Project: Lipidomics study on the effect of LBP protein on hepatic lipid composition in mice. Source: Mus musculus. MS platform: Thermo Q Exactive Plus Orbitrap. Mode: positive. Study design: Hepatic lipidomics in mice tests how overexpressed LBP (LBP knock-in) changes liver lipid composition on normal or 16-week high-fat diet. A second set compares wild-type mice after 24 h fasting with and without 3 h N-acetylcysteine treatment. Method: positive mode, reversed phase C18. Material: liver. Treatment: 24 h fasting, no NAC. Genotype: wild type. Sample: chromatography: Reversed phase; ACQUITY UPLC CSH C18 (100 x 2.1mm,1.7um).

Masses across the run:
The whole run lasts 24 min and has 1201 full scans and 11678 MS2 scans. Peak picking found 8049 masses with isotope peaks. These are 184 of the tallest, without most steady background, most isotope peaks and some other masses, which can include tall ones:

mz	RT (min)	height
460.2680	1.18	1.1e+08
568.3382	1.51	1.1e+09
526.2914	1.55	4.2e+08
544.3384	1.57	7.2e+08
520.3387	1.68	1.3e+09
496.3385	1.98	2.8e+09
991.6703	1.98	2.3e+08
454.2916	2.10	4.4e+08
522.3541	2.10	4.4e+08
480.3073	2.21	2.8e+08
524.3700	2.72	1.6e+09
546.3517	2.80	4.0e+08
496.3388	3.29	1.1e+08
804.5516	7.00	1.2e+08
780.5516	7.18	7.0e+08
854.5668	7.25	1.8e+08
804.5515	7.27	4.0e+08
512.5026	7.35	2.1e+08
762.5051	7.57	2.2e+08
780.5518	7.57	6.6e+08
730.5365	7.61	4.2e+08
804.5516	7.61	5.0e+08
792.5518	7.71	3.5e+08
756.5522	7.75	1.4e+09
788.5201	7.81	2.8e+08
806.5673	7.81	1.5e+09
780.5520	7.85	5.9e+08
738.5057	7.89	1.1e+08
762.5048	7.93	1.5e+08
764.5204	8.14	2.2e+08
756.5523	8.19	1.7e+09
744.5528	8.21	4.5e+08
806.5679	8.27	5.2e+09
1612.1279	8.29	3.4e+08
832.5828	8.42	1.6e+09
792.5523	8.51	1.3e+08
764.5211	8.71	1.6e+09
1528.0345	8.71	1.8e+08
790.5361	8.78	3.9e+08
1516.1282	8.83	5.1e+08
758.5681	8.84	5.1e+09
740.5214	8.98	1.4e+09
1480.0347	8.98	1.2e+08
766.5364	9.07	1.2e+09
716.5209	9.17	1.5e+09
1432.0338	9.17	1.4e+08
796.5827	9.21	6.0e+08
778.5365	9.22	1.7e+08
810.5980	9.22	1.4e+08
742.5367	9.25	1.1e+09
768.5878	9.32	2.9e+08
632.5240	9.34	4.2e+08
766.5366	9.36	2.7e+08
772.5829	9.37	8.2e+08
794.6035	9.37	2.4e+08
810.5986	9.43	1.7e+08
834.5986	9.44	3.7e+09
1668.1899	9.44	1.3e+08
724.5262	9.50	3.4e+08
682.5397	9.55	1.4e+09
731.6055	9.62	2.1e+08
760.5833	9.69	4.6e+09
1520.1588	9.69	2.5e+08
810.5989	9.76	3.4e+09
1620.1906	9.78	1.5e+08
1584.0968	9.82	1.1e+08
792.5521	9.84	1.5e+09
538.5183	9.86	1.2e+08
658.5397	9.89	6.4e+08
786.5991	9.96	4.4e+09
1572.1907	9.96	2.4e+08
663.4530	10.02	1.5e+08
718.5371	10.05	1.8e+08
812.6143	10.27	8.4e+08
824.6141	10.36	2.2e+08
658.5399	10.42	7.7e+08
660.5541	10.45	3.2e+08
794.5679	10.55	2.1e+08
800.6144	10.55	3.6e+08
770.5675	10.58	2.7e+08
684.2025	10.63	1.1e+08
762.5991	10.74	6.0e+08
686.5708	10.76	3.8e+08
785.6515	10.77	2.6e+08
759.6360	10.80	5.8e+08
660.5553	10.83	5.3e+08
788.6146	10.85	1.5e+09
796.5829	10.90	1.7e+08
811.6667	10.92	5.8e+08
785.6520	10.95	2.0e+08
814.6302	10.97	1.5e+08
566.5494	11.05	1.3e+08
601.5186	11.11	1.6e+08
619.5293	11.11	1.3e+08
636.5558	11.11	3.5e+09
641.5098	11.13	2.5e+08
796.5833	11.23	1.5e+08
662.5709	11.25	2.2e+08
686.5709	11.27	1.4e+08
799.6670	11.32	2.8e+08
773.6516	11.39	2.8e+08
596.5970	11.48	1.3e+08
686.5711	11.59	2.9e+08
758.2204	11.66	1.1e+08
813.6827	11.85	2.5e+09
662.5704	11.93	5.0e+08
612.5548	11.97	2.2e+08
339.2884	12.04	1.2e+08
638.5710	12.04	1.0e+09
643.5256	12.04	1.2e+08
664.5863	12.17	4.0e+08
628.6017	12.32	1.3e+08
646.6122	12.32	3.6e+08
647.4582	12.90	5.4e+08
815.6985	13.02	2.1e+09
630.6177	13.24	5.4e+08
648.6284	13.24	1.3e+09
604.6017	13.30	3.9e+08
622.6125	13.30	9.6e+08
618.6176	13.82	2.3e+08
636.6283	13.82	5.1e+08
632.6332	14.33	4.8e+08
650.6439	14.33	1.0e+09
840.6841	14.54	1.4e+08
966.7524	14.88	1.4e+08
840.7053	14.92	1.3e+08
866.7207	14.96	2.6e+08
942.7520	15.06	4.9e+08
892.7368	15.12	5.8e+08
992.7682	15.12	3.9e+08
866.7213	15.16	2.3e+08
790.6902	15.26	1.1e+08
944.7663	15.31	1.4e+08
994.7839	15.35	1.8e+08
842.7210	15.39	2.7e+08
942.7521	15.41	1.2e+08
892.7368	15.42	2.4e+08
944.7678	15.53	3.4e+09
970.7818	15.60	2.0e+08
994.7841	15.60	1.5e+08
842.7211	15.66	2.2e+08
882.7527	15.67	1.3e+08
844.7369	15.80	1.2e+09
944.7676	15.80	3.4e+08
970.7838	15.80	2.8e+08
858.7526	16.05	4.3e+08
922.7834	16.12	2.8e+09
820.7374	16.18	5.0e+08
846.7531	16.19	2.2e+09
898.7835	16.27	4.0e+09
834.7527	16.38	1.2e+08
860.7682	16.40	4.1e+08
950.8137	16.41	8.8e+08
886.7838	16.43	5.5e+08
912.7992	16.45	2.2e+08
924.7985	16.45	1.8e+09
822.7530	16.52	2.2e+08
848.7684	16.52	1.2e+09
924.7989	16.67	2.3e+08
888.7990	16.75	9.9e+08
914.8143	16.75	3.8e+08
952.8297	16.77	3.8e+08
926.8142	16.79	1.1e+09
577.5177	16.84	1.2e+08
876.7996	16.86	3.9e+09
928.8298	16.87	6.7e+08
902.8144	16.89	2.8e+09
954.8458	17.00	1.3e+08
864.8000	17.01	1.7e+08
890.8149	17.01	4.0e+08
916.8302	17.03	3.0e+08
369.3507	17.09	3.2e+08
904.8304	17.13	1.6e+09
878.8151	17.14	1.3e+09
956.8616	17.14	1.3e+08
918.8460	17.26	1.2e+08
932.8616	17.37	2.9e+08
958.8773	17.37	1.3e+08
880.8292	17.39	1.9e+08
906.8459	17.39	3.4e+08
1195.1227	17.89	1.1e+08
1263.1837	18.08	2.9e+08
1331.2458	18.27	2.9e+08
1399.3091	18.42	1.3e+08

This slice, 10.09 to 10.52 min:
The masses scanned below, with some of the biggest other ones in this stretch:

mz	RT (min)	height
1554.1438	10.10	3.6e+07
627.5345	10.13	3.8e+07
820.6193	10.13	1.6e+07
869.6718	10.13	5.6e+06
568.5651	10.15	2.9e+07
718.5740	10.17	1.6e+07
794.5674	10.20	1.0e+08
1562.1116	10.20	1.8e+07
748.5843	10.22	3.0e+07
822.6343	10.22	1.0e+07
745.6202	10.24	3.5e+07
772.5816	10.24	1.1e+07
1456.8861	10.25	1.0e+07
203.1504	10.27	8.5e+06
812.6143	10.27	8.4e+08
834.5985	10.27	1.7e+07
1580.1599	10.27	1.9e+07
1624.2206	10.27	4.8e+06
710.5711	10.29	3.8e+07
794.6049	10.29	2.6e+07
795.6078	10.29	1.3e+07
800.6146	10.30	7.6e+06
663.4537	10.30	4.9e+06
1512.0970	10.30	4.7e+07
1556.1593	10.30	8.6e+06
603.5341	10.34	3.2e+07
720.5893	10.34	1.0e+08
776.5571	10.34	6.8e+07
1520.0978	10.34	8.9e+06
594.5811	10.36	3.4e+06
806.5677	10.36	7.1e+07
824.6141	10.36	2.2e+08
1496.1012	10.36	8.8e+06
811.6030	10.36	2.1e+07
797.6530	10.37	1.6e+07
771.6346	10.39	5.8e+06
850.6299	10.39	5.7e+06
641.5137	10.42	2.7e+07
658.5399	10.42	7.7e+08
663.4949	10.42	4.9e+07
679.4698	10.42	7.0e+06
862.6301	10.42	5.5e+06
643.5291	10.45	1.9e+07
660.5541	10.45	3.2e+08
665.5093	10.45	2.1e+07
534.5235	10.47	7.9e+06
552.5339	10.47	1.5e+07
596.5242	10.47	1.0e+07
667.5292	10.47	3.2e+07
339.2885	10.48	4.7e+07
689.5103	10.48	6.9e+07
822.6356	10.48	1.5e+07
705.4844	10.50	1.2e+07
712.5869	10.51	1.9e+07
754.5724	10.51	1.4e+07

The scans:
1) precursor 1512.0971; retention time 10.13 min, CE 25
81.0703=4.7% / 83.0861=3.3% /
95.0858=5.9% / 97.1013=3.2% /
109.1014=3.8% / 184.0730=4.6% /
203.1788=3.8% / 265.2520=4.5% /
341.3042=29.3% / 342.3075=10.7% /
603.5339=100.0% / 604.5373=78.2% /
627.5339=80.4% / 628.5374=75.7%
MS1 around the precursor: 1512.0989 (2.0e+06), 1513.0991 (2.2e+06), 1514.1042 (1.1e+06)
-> Best ion formula, uncertain: C84H157N2O16P2+. This ion alone may not settle the call. Some main peaks are unassigned, so the spectrum may be mixed.

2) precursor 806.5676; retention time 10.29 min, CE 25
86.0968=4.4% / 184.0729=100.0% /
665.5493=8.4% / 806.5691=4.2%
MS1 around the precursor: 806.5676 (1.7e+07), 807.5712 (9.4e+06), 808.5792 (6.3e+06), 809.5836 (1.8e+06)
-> The ion is C46H81NO8P+. (p = 0.99) Class: Glycerophospholipids.

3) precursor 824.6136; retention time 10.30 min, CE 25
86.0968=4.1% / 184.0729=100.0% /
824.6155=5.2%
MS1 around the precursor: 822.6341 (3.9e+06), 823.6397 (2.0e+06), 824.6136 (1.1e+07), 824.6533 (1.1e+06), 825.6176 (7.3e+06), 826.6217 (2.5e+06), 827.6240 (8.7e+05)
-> Assigned product ions: 184.0729 C5H15NO4P+, 86.0968 C5H12N+. Likely formula C47H86NO8P ([M+H]+, ion C47H87NO8P+). (p = 1.00) Class: Glycerophospholipids.

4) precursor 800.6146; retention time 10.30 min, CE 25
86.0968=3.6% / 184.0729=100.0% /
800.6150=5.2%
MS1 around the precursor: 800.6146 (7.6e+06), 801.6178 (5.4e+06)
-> Likely formula C45H86NO8P ([M+H]+, ion C45H87NO8P+). (p = 0.98) Class: Glycerophospholipids.

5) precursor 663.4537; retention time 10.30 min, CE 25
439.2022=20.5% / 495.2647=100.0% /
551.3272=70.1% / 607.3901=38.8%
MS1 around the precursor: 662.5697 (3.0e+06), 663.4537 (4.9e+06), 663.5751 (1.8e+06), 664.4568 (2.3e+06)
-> Assigned product ions: 607.3901 C38H56O4P+, 551.3272 C34H48O4P+, 495.2647 C30H40O4P+. [M+H]+, C42H63O4P, CC(C)(C)c1ccc(OP(=O)(Oc2ccc(C(C)(C)C)cc2C(C)(C)C)Oc2ccc(C(C)(C)C)cc2C(C)(C)C)c(C(C)(C)C)c1, Tris(2,4-di-tert-butylphenyl)phosphate [level 2]

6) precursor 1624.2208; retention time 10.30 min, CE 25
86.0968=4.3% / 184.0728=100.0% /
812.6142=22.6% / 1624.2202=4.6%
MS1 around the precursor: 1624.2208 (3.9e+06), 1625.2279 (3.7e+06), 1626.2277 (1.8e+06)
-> Probably PC 38:3, C46H86NO8P, as [2M+H]+. This ion alone may not settle the call. (p = 0.77)

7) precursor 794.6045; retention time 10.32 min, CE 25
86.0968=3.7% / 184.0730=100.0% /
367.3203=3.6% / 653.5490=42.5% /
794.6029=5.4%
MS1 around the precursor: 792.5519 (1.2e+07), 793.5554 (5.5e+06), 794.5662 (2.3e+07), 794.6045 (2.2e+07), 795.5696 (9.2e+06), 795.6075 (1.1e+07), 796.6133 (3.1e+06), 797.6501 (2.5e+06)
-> Appears at about the same time as scan 6, and the two masses fit one molecule, C46H86NO8P, as [2M+H]+ there and [M+H-H2O]+ here. From this scan alone: Probably PC O-38:5, C46H84NO7P, as [M+H]+. (p = 0.82) The spectrum may be mixed.

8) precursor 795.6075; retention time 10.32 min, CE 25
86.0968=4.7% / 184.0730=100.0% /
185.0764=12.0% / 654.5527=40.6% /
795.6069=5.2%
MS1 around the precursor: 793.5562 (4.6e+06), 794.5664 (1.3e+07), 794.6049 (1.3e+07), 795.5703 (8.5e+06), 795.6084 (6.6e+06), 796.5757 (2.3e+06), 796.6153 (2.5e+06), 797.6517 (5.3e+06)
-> Probably PC O-38:5, C46H84NO7P, as [M+H]+. The selected precursor is its M+1 isotope peak. (p = 0.78) The spectrum may be mixed.

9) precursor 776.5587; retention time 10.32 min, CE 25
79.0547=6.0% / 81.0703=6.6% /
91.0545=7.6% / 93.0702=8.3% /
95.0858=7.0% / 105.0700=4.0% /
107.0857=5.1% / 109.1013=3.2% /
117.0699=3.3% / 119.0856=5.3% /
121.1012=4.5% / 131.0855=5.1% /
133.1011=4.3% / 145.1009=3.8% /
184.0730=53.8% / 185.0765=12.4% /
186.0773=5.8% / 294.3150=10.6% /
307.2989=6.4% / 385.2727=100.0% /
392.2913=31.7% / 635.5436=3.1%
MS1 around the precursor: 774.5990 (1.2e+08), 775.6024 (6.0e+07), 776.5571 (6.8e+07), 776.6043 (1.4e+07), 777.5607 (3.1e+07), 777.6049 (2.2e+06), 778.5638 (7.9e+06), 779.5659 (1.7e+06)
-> Assigned ions: 294.3150 C20H40N+, 184.0730 C5H15NO4P+, 95.0858 C7H11+, 93.0702 C7H9+, 91.0545 C7H7+, 81.0703 C6H9+. The ion is C45H79NO7P+. (p = 0.99)

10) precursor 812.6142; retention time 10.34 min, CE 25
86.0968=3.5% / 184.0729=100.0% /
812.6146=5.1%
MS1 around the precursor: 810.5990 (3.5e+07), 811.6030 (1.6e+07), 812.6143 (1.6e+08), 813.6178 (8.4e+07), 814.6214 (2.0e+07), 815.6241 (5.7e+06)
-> Elutes with scan 6, and the two masses fit one molecule, C46H86NO8P, as [2M+H]+ there and [M+H]+ here. Lipid PC 38:3 (C46H86NO8P, [M+H]+); chains and positions are not fixed. (p = 0.96)

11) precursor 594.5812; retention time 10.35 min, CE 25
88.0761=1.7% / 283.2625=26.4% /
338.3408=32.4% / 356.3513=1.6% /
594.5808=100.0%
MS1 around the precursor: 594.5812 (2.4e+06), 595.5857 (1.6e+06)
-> Assigned ions: 338.3408 C22H44NO+, 283.2625 C18H35O2+. The ion is C38H76NO3+. (p = 0.98)

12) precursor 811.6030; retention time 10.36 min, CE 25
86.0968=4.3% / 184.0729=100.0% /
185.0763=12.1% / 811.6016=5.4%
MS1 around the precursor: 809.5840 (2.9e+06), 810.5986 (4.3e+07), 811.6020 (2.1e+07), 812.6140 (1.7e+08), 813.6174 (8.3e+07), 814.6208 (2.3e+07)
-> Lipid PC 38:4 (C46H84NO8P, [M+H]+); chains and positions are not fixed. The selected precursor is its M+1 isotope peak. (p = 0.93)

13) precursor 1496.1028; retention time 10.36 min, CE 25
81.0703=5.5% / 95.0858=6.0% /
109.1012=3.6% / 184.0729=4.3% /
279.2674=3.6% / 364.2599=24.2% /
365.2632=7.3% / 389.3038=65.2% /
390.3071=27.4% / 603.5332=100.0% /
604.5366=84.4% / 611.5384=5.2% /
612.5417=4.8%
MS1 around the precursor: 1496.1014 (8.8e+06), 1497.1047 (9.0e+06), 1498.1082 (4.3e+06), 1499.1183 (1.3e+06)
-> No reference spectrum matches. No formula scored well. Small ions: 95.0858 C7H11+, 81.0703 C6H9+.

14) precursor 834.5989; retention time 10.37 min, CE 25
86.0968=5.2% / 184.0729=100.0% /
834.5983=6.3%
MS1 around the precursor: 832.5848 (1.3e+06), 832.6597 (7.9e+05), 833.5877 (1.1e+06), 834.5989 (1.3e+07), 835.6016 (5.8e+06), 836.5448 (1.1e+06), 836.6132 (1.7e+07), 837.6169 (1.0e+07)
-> Assigned product ions: 184.0729 C5H15NO4P+, 86.0968 C5H12N+. Lipid PC 40:6 (C48H84NO8P, [M+H]+); chains and positions are not fixed. (p = 0.97)

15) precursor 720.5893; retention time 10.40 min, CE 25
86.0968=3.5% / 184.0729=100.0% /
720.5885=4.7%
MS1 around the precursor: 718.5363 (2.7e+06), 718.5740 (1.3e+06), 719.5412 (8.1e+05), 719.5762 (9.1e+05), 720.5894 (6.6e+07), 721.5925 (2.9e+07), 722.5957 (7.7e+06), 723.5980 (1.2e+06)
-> The ion is C40H83NO7P+. (p = 1.00) Class: Glycerophospholipids.

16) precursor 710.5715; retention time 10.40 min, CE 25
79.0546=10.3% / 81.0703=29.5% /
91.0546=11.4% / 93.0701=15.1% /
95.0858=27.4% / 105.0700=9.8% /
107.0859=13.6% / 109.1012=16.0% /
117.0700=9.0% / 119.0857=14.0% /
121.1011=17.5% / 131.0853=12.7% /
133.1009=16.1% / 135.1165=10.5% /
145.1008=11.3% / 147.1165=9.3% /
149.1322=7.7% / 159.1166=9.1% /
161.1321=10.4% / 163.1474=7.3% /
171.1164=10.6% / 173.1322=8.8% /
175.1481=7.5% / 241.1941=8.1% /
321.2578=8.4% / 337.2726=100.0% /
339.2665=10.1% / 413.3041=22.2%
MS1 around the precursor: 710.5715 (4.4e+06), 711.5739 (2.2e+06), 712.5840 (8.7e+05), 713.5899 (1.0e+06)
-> Level 3: DG 18:2_24:6 | C45H72O5 | [M+NH4]+.

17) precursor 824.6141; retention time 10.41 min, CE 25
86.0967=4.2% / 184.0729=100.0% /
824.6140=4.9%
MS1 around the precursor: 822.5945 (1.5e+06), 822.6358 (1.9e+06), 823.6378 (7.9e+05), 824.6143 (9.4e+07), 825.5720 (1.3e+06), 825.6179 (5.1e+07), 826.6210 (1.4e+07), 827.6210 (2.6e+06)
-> Likely formula C47H86NO8P ([M+H]+, ion C47H87NO8P+). (p = 1.00) Class: Glycerophospholipids.

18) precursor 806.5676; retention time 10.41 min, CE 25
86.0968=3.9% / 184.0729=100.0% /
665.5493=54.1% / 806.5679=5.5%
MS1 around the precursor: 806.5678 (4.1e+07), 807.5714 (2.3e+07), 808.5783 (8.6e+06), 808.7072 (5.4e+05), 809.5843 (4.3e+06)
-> The ion is C46H81NO8P+. (p = 0.99) Class: Glycerophospholipids.

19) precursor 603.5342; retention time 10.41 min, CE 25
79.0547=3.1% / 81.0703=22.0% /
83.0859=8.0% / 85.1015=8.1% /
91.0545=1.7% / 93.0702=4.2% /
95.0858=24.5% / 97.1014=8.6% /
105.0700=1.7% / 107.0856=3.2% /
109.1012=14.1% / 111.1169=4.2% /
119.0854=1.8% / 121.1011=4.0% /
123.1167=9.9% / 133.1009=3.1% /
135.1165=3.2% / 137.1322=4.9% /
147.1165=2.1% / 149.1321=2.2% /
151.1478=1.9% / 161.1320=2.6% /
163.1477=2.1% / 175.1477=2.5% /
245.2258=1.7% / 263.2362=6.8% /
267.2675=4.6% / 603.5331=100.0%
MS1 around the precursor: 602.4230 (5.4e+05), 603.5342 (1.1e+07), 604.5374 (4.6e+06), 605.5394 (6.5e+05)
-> The ion is C39H71O4+. (p = 0.99)

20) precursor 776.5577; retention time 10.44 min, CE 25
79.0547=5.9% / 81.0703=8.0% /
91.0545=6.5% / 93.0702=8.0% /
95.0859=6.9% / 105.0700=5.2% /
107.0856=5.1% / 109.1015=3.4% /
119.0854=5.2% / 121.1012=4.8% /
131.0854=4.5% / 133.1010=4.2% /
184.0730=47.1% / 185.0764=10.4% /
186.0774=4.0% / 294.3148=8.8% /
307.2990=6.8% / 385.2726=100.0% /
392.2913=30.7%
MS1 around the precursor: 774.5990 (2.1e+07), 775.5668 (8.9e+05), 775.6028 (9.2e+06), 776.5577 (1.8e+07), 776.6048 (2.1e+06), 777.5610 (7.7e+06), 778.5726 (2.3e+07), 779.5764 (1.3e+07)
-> The ion is C45H79NO7P+. (p = 1.00)

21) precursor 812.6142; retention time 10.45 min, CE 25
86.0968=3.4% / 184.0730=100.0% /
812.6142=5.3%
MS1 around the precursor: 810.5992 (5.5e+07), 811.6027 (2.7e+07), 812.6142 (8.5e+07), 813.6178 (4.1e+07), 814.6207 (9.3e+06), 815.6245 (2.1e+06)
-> Appears at about the same time as scan 6, and the two masses fit one molecule, C46H86NO8P, as [2M+H]+ there and [M+H]+ here. Lipid PC 38:3 (C46H86NO8P, [M+H]+); chains and positions are not fixed. (p = 0.96)

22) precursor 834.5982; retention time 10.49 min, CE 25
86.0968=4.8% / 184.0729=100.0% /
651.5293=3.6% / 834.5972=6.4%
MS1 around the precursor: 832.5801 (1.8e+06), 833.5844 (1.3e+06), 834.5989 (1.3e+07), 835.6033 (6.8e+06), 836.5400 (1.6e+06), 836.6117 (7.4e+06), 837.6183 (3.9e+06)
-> Lipid PC 40:6 (C48H84NO8P, [M+H]+); chains and positions are not fixed. (p = 0.97)

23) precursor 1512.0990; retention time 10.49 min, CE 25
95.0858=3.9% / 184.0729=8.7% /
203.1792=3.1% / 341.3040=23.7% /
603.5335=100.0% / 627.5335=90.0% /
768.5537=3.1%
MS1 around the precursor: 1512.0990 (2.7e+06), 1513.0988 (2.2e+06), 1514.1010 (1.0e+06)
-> Best ion formula, uncertain: C84H157N2O16P2+. This ion alone may not settle the call. Some main peaks are unassigned, so the spectrum may be mixed.

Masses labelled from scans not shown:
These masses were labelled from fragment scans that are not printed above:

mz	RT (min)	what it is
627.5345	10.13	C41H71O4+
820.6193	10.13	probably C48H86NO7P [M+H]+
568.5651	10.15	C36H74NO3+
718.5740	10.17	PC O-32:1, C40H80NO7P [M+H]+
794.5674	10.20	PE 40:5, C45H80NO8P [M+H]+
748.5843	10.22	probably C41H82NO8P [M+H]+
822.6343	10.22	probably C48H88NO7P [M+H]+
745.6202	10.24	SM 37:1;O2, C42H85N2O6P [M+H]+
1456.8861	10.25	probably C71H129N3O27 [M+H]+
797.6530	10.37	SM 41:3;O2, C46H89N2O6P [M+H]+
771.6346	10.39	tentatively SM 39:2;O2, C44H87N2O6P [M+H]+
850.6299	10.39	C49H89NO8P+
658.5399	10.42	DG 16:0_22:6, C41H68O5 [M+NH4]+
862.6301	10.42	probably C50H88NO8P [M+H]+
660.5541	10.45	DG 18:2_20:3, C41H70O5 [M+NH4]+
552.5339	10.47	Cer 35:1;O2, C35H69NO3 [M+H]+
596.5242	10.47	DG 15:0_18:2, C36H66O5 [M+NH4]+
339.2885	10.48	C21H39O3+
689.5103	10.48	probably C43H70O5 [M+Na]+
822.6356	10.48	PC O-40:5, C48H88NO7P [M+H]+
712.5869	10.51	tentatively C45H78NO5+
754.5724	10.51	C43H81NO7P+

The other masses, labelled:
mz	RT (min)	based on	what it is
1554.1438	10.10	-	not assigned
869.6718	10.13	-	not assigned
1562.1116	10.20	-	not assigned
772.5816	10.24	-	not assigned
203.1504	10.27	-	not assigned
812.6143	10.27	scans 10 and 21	PC 38:3, C46H86NO8P [M+H]+
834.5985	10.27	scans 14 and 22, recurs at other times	PC 40:6, C48H84NO8P [M+H]+ (perhaps background, or a peak's tail)
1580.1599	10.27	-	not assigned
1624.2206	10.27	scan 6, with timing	probably [2M+H]+ of the molecule that gives 812.6143 (PC 38:3)
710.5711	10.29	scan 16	DG 18:2_24:6, C45H72O5 [M+NH4]+
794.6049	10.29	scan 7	likely PC O-38:5, C46H84NO7P [M+H]+ (the spectrum may be mixed)
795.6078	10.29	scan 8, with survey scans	probably an isotope peak of 794.6049
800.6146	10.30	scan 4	probably C45H86NO8P [M+H]+
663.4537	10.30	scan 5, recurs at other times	putatively Tris(2,4-di-tert-butylphenyl)phosphate, C42H63O4P [M+H]+, usually a lab contaminant (perhaps background, or a peak's tail)
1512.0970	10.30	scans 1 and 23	tentatively C84H157N2O16P2+ (the spectrum may be mixed)
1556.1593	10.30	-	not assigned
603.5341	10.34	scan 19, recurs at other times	C39H71O4+ (perhaps background, or a peak's tail)
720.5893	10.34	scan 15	C40H83NO7P+
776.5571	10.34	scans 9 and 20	C45H79NO7P+
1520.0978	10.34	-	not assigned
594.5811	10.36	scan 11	C38H76NO3+
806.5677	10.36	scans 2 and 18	C46H81NO8P+
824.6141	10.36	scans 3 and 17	probably C47H86NO8P [M+H]+
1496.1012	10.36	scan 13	not assigned
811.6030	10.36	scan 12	perhaps an isotope peak of C46H85NO8P+
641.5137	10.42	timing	probably [M+H]+ of the molecule that gives 658.5399 (DG 16:0_22:6)
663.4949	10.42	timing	probably [M+Na]+ of the molecule that gives 658.5399 (DG 16:0_22:6)
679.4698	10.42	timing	probably [M+K]+ of the molecule that gives 658.5399 (DG 16:0_22:6)
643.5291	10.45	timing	probably [M+H]+ of the molecule that gives 660.5541 (DG 18:2_20:3)
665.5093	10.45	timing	probably [M+Na]+ of the molecule that gives 660.5541 (DG 18:2_20:3)
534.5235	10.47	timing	probably [M+H-H2O]+ of the molecule that gives 552.5339 (Cer 35:1;O2)
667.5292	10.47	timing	probably [M+H]+ of the molecule that gives 689.5103 (C43H70O5)
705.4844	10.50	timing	probably [M+K]+ of the molecule that gives 689.5103 (C43H70O5)

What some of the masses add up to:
- At 10.27 min, 2 masses probably come from one molecule, PC 38:3 (C46H86NO8P): 812.6143 [M+H]+ and 1624.2206 [2M+H]+.
- At 10.42 min, 4 masses probably come from one molecule, DG 16:0_22:6 (C41H68O5): 658.5399 [M+NH4]+, 641.5137 [M+H]+, 663.4949 [M+Na]+ and 679.4698 [M+K]+.
- At 10.45 min, 3 masses probably come from one molecule, DG 18:2_20:3 (C41H70O5): 660.5541 [M+NH4]+, 643.5291 [M+H]+ and 665.5093 [M+Na]+.
- At 10.47 min, 2 masses probably come from one molecule, Cer 35:1;O2 (C35H69NO3): 552.5339 [M+H]+ and 534.5235 [M+H-H2O]+.
- At 10.48 min, 3 masses probably come from one molecule, C43H70O5: 689.5103 [M+Na]+, 667.5292 [M+H]+ and 705.4844 [M+K]+.